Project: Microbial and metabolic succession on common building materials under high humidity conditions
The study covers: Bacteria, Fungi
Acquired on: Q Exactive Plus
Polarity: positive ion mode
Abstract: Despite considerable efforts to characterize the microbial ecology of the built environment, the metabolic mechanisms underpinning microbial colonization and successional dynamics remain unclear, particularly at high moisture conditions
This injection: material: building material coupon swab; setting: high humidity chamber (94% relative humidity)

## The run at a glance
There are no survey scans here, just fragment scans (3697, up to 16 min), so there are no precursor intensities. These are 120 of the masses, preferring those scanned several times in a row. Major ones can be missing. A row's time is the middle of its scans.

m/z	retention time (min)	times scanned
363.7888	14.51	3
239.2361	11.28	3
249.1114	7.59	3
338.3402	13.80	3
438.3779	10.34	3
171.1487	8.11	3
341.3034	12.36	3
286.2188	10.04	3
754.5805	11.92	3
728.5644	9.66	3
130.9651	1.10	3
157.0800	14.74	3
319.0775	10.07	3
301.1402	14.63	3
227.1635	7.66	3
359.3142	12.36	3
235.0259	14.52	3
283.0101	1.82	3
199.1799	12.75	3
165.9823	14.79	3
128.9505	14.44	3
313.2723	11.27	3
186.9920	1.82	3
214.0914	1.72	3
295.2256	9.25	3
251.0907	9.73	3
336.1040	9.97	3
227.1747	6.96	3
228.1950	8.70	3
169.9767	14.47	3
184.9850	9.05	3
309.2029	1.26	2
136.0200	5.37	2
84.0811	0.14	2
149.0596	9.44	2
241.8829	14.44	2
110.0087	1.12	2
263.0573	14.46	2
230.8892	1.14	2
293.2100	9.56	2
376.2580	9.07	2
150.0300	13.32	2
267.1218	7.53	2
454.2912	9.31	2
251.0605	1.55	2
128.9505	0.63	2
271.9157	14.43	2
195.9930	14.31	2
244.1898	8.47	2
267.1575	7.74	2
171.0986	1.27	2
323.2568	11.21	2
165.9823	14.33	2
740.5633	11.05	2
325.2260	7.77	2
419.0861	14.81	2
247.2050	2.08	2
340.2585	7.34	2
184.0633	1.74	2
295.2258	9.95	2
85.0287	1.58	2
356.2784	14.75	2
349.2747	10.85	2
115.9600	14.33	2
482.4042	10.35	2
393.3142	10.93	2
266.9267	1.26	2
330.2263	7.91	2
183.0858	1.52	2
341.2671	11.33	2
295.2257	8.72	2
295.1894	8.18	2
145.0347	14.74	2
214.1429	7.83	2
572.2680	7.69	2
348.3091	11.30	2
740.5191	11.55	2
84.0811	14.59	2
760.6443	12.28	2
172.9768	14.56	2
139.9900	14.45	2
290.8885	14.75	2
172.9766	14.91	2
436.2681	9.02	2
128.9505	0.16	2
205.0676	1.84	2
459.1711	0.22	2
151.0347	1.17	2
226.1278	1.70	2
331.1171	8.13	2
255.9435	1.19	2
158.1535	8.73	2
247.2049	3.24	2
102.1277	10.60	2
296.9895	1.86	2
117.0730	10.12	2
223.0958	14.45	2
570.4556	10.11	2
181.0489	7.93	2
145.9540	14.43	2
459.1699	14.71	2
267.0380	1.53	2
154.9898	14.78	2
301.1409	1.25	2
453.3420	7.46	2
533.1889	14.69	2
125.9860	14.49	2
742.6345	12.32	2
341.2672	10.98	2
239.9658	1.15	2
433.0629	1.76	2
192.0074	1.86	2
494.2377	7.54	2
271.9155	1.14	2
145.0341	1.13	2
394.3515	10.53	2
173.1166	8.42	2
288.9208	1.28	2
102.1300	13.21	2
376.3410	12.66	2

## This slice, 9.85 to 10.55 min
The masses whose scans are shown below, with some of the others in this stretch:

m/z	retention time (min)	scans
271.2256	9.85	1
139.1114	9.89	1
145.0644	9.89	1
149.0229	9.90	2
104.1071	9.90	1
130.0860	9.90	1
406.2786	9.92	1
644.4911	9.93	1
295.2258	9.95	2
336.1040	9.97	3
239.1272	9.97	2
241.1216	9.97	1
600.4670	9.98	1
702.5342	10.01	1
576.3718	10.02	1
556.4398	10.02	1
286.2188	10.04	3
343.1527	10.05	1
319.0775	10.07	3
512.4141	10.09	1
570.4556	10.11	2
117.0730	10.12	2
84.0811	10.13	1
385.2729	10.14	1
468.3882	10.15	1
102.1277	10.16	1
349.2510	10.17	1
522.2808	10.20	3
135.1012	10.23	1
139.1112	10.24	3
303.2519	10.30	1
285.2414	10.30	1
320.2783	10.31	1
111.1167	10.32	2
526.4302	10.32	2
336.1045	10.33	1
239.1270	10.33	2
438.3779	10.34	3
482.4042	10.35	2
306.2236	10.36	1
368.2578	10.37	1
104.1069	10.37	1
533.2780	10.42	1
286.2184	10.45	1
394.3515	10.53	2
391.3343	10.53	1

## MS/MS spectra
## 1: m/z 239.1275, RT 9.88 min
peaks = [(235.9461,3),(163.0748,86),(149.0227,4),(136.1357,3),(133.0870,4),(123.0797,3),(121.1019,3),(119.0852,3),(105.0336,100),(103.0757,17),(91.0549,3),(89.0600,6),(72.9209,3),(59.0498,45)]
Likely formula C13H18O4 ([M+H]+, ion C13H19O4+).
Peak assignments: 163.0748 = C10H11O2+ (loss of C3H8O2); 105.0336 = C7H5O+; 103.0757 = C5H11O2+; 89.0600 = C4H9O2+; 59.0498 = C3H7O+
Chance of each structure for C13H18O4 [M+H]+: 2-[2-(2-methoxyethoxy)ethoxy]-1-phenylethanone, COCCOCCOCC(=O)c1ccccc1 (0.14); 1-(2-hydroxypropoxy)propan-2-yl benzoate, CC(O)COCC(C)OC(=O)c1ccccc1 (0.09); not listed (0.77)

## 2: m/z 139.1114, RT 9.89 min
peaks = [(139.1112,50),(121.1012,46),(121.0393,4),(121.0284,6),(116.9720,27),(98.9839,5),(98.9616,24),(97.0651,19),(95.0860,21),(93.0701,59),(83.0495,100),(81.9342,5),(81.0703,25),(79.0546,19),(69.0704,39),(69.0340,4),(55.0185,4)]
Composition C9H15O+; not identified further.
Peak assignments: 139.1112 = precursor; 121.1012 = C9H13+ (loss of H2O); 97.0651 = C6H9O+ (loss of C3H6); 95.0860 = C7H11+ (loss of C2H4O); 93.0701 = C7H9+ (loss of C2H6O); 83.0495 = C5H7O+ (loss of C4H8); 81.0703 = C6H9+ (loss of C3H6O); 79.0546 = C6H7+ (loss of C3H8O); 69.0704 = C5H9+ (loss of C4H6O); 69.0340 = C4H5O+ (loss of C5H10)
Chance of each structure for C9H14O [M+H]+: 2,4-Nonadienal, CCCCC=CC=CC=O (0.15); Isophorone, CC1=CC(=O)CC(C)(C)C1 (0.10); CC(C)C1C=CC(=O)CC1 (0.04); not listed (0.71)

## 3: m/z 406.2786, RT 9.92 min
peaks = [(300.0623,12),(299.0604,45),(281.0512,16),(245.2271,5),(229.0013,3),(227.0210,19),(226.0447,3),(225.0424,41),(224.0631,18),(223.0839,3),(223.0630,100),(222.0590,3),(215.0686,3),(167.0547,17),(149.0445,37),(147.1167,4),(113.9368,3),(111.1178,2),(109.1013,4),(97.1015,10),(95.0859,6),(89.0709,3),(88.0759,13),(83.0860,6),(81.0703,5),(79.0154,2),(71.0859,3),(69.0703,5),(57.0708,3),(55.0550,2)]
Fragments with one fitting formula: 97.1015 C7H13+, 95.0859 C7H11+, 88.0759 C4H10NO+, 83.0860 C6H11+.

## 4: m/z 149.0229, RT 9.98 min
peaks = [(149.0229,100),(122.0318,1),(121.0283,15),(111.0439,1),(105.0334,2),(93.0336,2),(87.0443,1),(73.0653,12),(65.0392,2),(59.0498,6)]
Composition C8H5O3+; not identified further.
Peak assignments: 149.0229 = precursor; 121.0283 = C7H5O2+ (loss of CO); 105.0334 = C7H5O+ (loss of CO2); 93.0336 = C6H5O+ (loss of C2O2); 65.0392 = C5H5+ (loss of C3O3)

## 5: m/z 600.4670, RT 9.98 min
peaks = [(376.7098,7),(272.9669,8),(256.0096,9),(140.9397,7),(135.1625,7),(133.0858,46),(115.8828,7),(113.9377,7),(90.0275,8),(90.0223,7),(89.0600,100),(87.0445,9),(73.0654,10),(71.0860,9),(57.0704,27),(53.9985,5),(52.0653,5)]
[M+NH4]+ of C30H62O10; probably Polidocanol, CCCCCCCCCCCCOCCOCCOCCOCCOCCOCCOCCOCCOCCO or a near isomer. Likely class: Organooxygen compounds.
Peak assignments: 133.0858 = C6H13O3+; 89.0600 = C4H9O2+; 87.0445 = C4H7O2+; 73.0654 = C4H9O+; 71.0860 = C5H11+; 57.0704 = C4H9+

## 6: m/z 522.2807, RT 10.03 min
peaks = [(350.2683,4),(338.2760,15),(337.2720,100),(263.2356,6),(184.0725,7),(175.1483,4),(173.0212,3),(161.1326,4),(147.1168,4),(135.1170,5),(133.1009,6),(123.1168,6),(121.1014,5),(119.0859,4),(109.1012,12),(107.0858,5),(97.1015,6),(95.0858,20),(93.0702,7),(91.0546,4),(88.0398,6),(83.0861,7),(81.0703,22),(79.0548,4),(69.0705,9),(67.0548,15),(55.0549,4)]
Composition C24H45NO9P+; not identified further.

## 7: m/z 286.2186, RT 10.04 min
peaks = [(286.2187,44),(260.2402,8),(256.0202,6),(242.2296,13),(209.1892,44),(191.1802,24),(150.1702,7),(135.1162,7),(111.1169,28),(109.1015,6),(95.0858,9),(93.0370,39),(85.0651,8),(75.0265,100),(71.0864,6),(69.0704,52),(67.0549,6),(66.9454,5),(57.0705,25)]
Formula only (level 4): ion C16H32NOS+; adduct uncertain.
Peak assignments: 286.2187 = precursor; 209.1892 = C14H25O+ (loss of C2H7NS); 191.1802 = C14H23+; 135.1162 = C10H15+; 111.1169 = C8H15+; 109.1015 = C8H13+; 95.0858 = C7H11+; 93.0370 = C3H9OS+; 85.0651 = C5H9O+; 75.0265 = C3H7S+; 71.0864 = C5H11+; 69.0704 = C5H9+; 67.0549 = C5H7+; 57.0705 = C4H9+

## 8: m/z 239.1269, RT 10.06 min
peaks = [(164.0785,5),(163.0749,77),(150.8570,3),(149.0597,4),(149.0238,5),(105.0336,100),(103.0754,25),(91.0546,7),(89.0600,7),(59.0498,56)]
Likely formula C13H18O4 ([M+H]+, ion C13H19O4+).
Peak assignments: 163.0749 = C10H11O2+ (loss of C3H8O2); 149.0597 = C9H9O2+ (loss of C4H10O2); 105.0336 = C7H5O+; 103.0754 = C5H11O2+; 91.0546 = C7H7+; 89.0600 = C4H9O2+; 59.0498 = C3H7O+
Chance of each structure for C13H18O4 [M+H]+: 2-[2-(2-methoxyethoxy)ethoxy]-1-phenylethanone, COCCOCCOCC(=O)c1ccccc1 (0.14); 1-(2-hydroxypropoxy)propan-2-yl benzoate, CC(O)COCC(C)OC(=O)c1ccccc1 (0.09); not listed (0.77)

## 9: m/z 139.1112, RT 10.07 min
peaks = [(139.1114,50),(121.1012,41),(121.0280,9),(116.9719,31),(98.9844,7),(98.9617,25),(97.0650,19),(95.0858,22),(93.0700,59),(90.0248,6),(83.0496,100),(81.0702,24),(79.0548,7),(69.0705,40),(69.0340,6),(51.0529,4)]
Composition C9H15O+; not identified further.
Peak assignments: 139.1114 = precursor; 121.1012 = C9H13+ (loss of H2O); 97.0650 = C6H9O+ (loss of C3H6); 95.0858 = C7H11+ (loss of C2H4O); 93.0700 = C7H9+ (loss of C2H6O); 83.0496 = C5H7O+ (loss of C4H8); 81.0702 = C6H9+ (loss of C3H6O); 79.0548 = C6H7+ (loss of C3H8O); 69.0705 = C5H9+ (loss of C4H6O); 69.0340 = C4H5O+ (loss of C5H10)
Chance of each structure for C9H14O [M+H]+: 2,4-Nonadienal, CCCCC=CC=CC=O (0.15); Isophorone, CC1=CC(=O)CC(C)(C)C1 (0.10); CC(C)C1C=CC(=O)CC1 (0.04); not listed (0.71)

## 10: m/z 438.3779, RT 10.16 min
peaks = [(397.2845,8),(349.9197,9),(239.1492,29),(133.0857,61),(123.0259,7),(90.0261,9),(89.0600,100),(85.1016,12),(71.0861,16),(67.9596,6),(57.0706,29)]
Likely formula C23H48O6 ([M+NH4]+, ion C23H52NO6+). Likely class: Organooxygen compounds.
Peak assignments: 239.1492 = C10H23O6+; 85.1016 = C6H13+; 71.0861 = C5H11+; 57.0706 = C4H9+

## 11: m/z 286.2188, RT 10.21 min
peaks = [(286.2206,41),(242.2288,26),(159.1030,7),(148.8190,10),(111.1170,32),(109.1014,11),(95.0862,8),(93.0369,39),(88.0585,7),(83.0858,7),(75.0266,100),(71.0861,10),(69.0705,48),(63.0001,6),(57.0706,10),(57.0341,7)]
The ion is best explained as C16H32NOS+.
Peak assignments: 286.2206 = precursor; 111.1170 = C8H15+; 109.1014 = C8H13+; 95.0862 = C7H11+; 93.0369 = C3H9OS+; 83.0858 = C6H11+; 75.0266 = C3H7S+; 71.0861 = C5H11+; 69.0705 = C5H9+; 57.0706 = C4H9+; 57.0341 = C3H5O+

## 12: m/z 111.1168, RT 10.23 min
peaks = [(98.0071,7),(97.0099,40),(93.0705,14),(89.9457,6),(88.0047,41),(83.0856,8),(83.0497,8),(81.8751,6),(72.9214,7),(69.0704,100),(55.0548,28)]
Composition C8H15+; not identified further.
Peak assignments: 83.0856 = C6H11+ (loss of C2H4); 69.0704 = C5H9+ (loss of C3H6); 55.0548 = C4H7+ (loss of C4H8)

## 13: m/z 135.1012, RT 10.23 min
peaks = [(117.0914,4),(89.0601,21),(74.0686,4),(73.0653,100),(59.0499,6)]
Composition C6H15O3+; not identified further. Likely class: Organooxygen compounds.
Peak assignments: 89.0601 = C4H9O2+ (loss of C2H6O); 73.0653 = C4H9O+ (loss of C2H6O2); 59.0499 = C3H7O+ (loss of C3H8O2)

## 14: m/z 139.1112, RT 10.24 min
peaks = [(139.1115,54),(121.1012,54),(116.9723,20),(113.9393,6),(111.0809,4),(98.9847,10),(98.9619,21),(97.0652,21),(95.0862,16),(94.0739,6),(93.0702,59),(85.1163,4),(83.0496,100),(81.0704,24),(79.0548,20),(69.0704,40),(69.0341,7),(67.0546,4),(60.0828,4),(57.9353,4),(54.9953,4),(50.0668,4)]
Composition C9H15O+; not identified further.
Peak assignments: 139.1115 = precursor; 121.1012 = C9H13+ (loss of H2O); 111.0809 = C7H11O+ (loss of C2H4); 97.0652 = C6H9O+ (loss of C3H6); 95.0862 = C7H11+ (loss of C2H4O); 93.0702 = C7H9+ (loss of C2H6O); 83.0496 = C5H7O+ (loss of C4H8); 81.0704 = C6H9+ (loss of C3H6O); 79.0548 = C6H7+ (loss of C3H8O); 69.0704 = C5H9+ (loss of C4H6O); 69.0341 = C4H5O+ (loss of C5H10)

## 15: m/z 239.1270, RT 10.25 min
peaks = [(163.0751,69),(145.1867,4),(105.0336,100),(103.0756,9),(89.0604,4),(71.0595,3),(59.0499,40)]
Likely formula C13H18O4 ([M+H]+, ion C13H19O4+).
Peak assignments: 163.0751 = C10H11O2+ (loss of C3H8O2); 105.0336 = C7H5O+; 103.0756 = C5H11O2+; 59.0499 = C3H7O+
Chance of each structure for C13H18O4 [M+H]+: 2-[2-(2-methoxyethoxy)ethoxy]-1-phenylethanone, COCCOCCOCC(=O)c1ccccc1 (0.14); 1-(2-hydroxypropoxy)propan-2-yl benzoate, CC(O)COCC(C)OC(=O)c1ccccc1 (0.09); not listed (0.77)

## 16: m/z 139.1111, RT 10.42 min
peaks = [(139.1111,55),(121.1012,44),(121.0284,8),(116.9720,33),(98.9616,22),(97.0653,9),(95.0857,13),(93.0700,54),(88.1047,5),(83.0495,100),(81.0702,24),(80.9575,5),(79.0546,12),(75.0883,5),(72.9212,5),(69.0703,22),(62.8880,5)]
Composition C9H15O+; not identified further.
Peak assignments: 139.1111 = precursor; 121.1012 = C9H13+ (loss of H2O); 97.0653 = C6H9O+ (loss of C3H6); 95.0857 = C7H11+ (loss of C2H4O); 93.0700 = C7H9+ (loss of C2H6O); 83.0495 = C5H7O+ (loss of C4H8); 81.0702 = C6H9+ (loss of C3H6O); 79.0546 = C6H7+ (loss of C3H8O); 69.0703 = C5H9+ (loss of C4H6O)
Chance of each structure for C9H14O [M+H]+: 2,4-Nonadienal, CCCCC=CC=CC=O (0.15); Isophorone, CC1=CC(=O)CC(C)(C)C1 (0.10); CC(C)C1C=CC(=O)CC1 (0.04); not listed (0.71)

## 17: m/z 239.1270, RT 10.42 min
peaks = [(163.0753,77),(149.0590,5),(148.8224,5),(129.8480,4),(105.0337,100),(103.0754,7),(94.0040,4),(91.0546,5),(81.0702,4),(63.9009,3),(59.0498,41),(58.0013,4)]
Likely formula C13H18O4 ([M+H]+, ion C13H19O4+).
Peak assignments: 163.0753 = C10H11O2+ (loss of C3H8O2); 149.0590 = C9H9O2+ (loss of C4H10O2); 105.0337 = C7H5O+; 103.0754 = C5H11O2+; 91.0546 = C7H7+; 59.0498 = C3H7O+
Chance of each structure for C13H18O4 [M+H]+: 2-[2-(2-methoxyethoxy)ethoxy]-1-phenylethanone, COCCOCCOCC(=O)c1ccccc1 (0.14); 1-(2-hydroxypropoxy)propan-2-yl benzoate, CC(O)COCC(C)OC(=O)c1ccccc1 (0.09); not listed (0.77)

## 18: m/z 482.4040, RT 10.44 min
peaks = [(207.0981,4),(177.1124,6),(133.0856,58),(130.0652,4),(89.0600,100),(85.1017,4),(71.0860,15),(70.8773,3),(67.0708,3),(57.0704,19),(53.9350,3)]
Likely formula C25H52O7 ([M+NH4]+, ion C25H56NO7+). Likely class: Organooxygen compounds.
Peak assignments: 71.0860 = C5H11+; 57.0704 = C4H9+

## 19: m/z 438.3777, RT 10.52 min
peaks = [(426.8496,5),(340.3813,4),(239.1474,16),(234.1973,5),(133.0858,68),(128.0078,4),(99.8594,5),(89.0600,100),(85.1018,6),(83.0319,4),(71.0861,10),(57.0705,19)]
Likely formula C23H48O6 ([M+NH4]+, ion C23H52NO6+). Likely class: Organooxygen compounds.
Peak assignments: 85.1018 = C6H13+; 71.0861 = C5H11+; 57.0705 = C4H9+

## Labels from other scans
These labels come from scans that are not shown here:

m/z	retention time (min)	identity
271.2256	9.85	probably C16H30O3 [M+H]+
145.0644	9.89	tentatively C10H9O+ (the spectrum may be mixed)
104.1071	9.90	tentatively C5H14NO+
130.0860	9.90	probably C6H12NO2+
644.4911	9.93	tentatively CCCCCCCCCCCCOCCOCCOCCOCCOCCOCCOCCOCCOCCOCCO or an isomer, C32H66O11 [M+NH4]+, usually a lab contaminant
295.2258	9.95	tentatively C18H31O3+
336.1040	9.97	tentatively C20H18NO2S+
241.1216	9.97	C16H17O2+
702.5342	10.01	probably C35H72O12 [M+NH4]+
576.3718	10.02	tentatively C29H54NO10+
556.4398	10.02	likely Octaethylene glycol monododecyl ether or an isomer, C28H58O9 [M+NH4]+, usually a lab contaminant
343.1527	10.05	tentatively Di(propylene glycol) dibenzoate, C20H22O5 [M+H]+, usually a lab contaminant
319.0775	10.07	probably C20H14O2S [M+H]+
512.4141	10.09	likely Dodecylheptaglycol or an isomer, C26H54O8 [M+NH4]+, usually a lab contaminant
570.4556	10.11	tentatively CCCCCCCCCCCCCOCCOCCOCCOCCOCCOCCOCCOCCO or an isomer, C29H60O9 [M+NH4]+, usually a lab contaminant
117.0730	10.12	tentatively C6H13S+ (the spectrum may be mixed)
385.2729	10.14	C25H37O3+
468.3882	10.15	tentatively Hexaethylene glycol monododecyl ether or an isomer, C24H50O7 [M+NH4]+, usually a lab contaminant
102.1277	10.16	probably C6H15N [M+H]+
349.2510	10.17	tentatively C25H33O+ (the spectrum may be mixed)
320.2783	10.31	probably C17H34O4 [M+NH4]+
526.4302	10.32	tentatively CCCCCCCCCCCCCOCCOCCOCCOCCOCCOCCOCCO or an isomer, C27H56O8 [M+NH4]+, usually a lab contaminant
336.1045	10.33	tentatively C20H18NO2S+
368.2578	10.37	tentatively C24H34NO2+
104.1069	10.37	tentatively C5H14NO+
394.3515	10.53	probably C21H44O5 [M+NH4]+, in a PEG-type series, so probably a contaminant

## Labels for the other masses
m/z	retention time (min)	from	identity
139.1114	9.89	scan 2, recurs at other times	C9H15O+ (perhaps background, or a peak's tail)
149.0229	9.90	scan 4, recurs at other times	C8H5O3+ (perhaps background, or a peak's tail)
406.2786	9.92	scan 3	unassigned
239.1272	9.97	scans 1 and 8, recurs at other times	probably C13H18O4 [M+H]+ (perhaps background, or a peak's tail)
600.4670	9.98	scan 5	likely Polidocanol or an isomer, C30H62O10 [M+NH4]+, usually a lab contaminant
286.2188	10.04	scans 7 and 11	C16H32NOS+
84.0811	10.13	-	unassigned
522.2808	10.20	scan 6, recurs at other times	probably C24H45NO9P+ (perhaps background, or a peak's tail)
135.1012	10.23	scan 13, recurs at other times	C6H15O3+ (perhaps background, or a peak's tail)
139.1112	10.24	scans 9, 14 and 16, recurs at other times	C9H15O+ (perhaps background, or a peak's tail)
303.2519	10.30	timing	probably [M+H]+ of the molecule that gives 320.2783 (C17H34O4)
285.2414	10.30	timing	probably [M+H-H2O]+ of the molecule that gives 320.2783 (C17H34O4)
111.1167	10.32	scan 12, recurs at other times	C8H15+ (perhaps background, or a peak's tail)
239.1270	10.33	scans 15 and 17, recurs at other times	probably C13H18O4 [M+H]+ (perhaps background, or a peak's tail)
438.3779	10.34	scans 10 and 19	probably C23H48O6 [M+NH4]+, in a PEG-type series, so probably a contaminant
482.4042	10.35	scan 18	probably C25H52O7 [M+NH4]+, in a PEG-type series, so probably a contaminant
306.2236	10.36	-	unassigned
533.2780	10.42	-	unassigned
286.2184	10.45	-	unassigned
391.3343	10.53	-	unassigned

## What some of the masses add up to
- At 10.31 min, 3 masses probably come from one molecule, C17H34O4: 320.2783 [M+NH4]+, 303.2519 [M+H]+ and 285.2414 [M+H-H2O]+.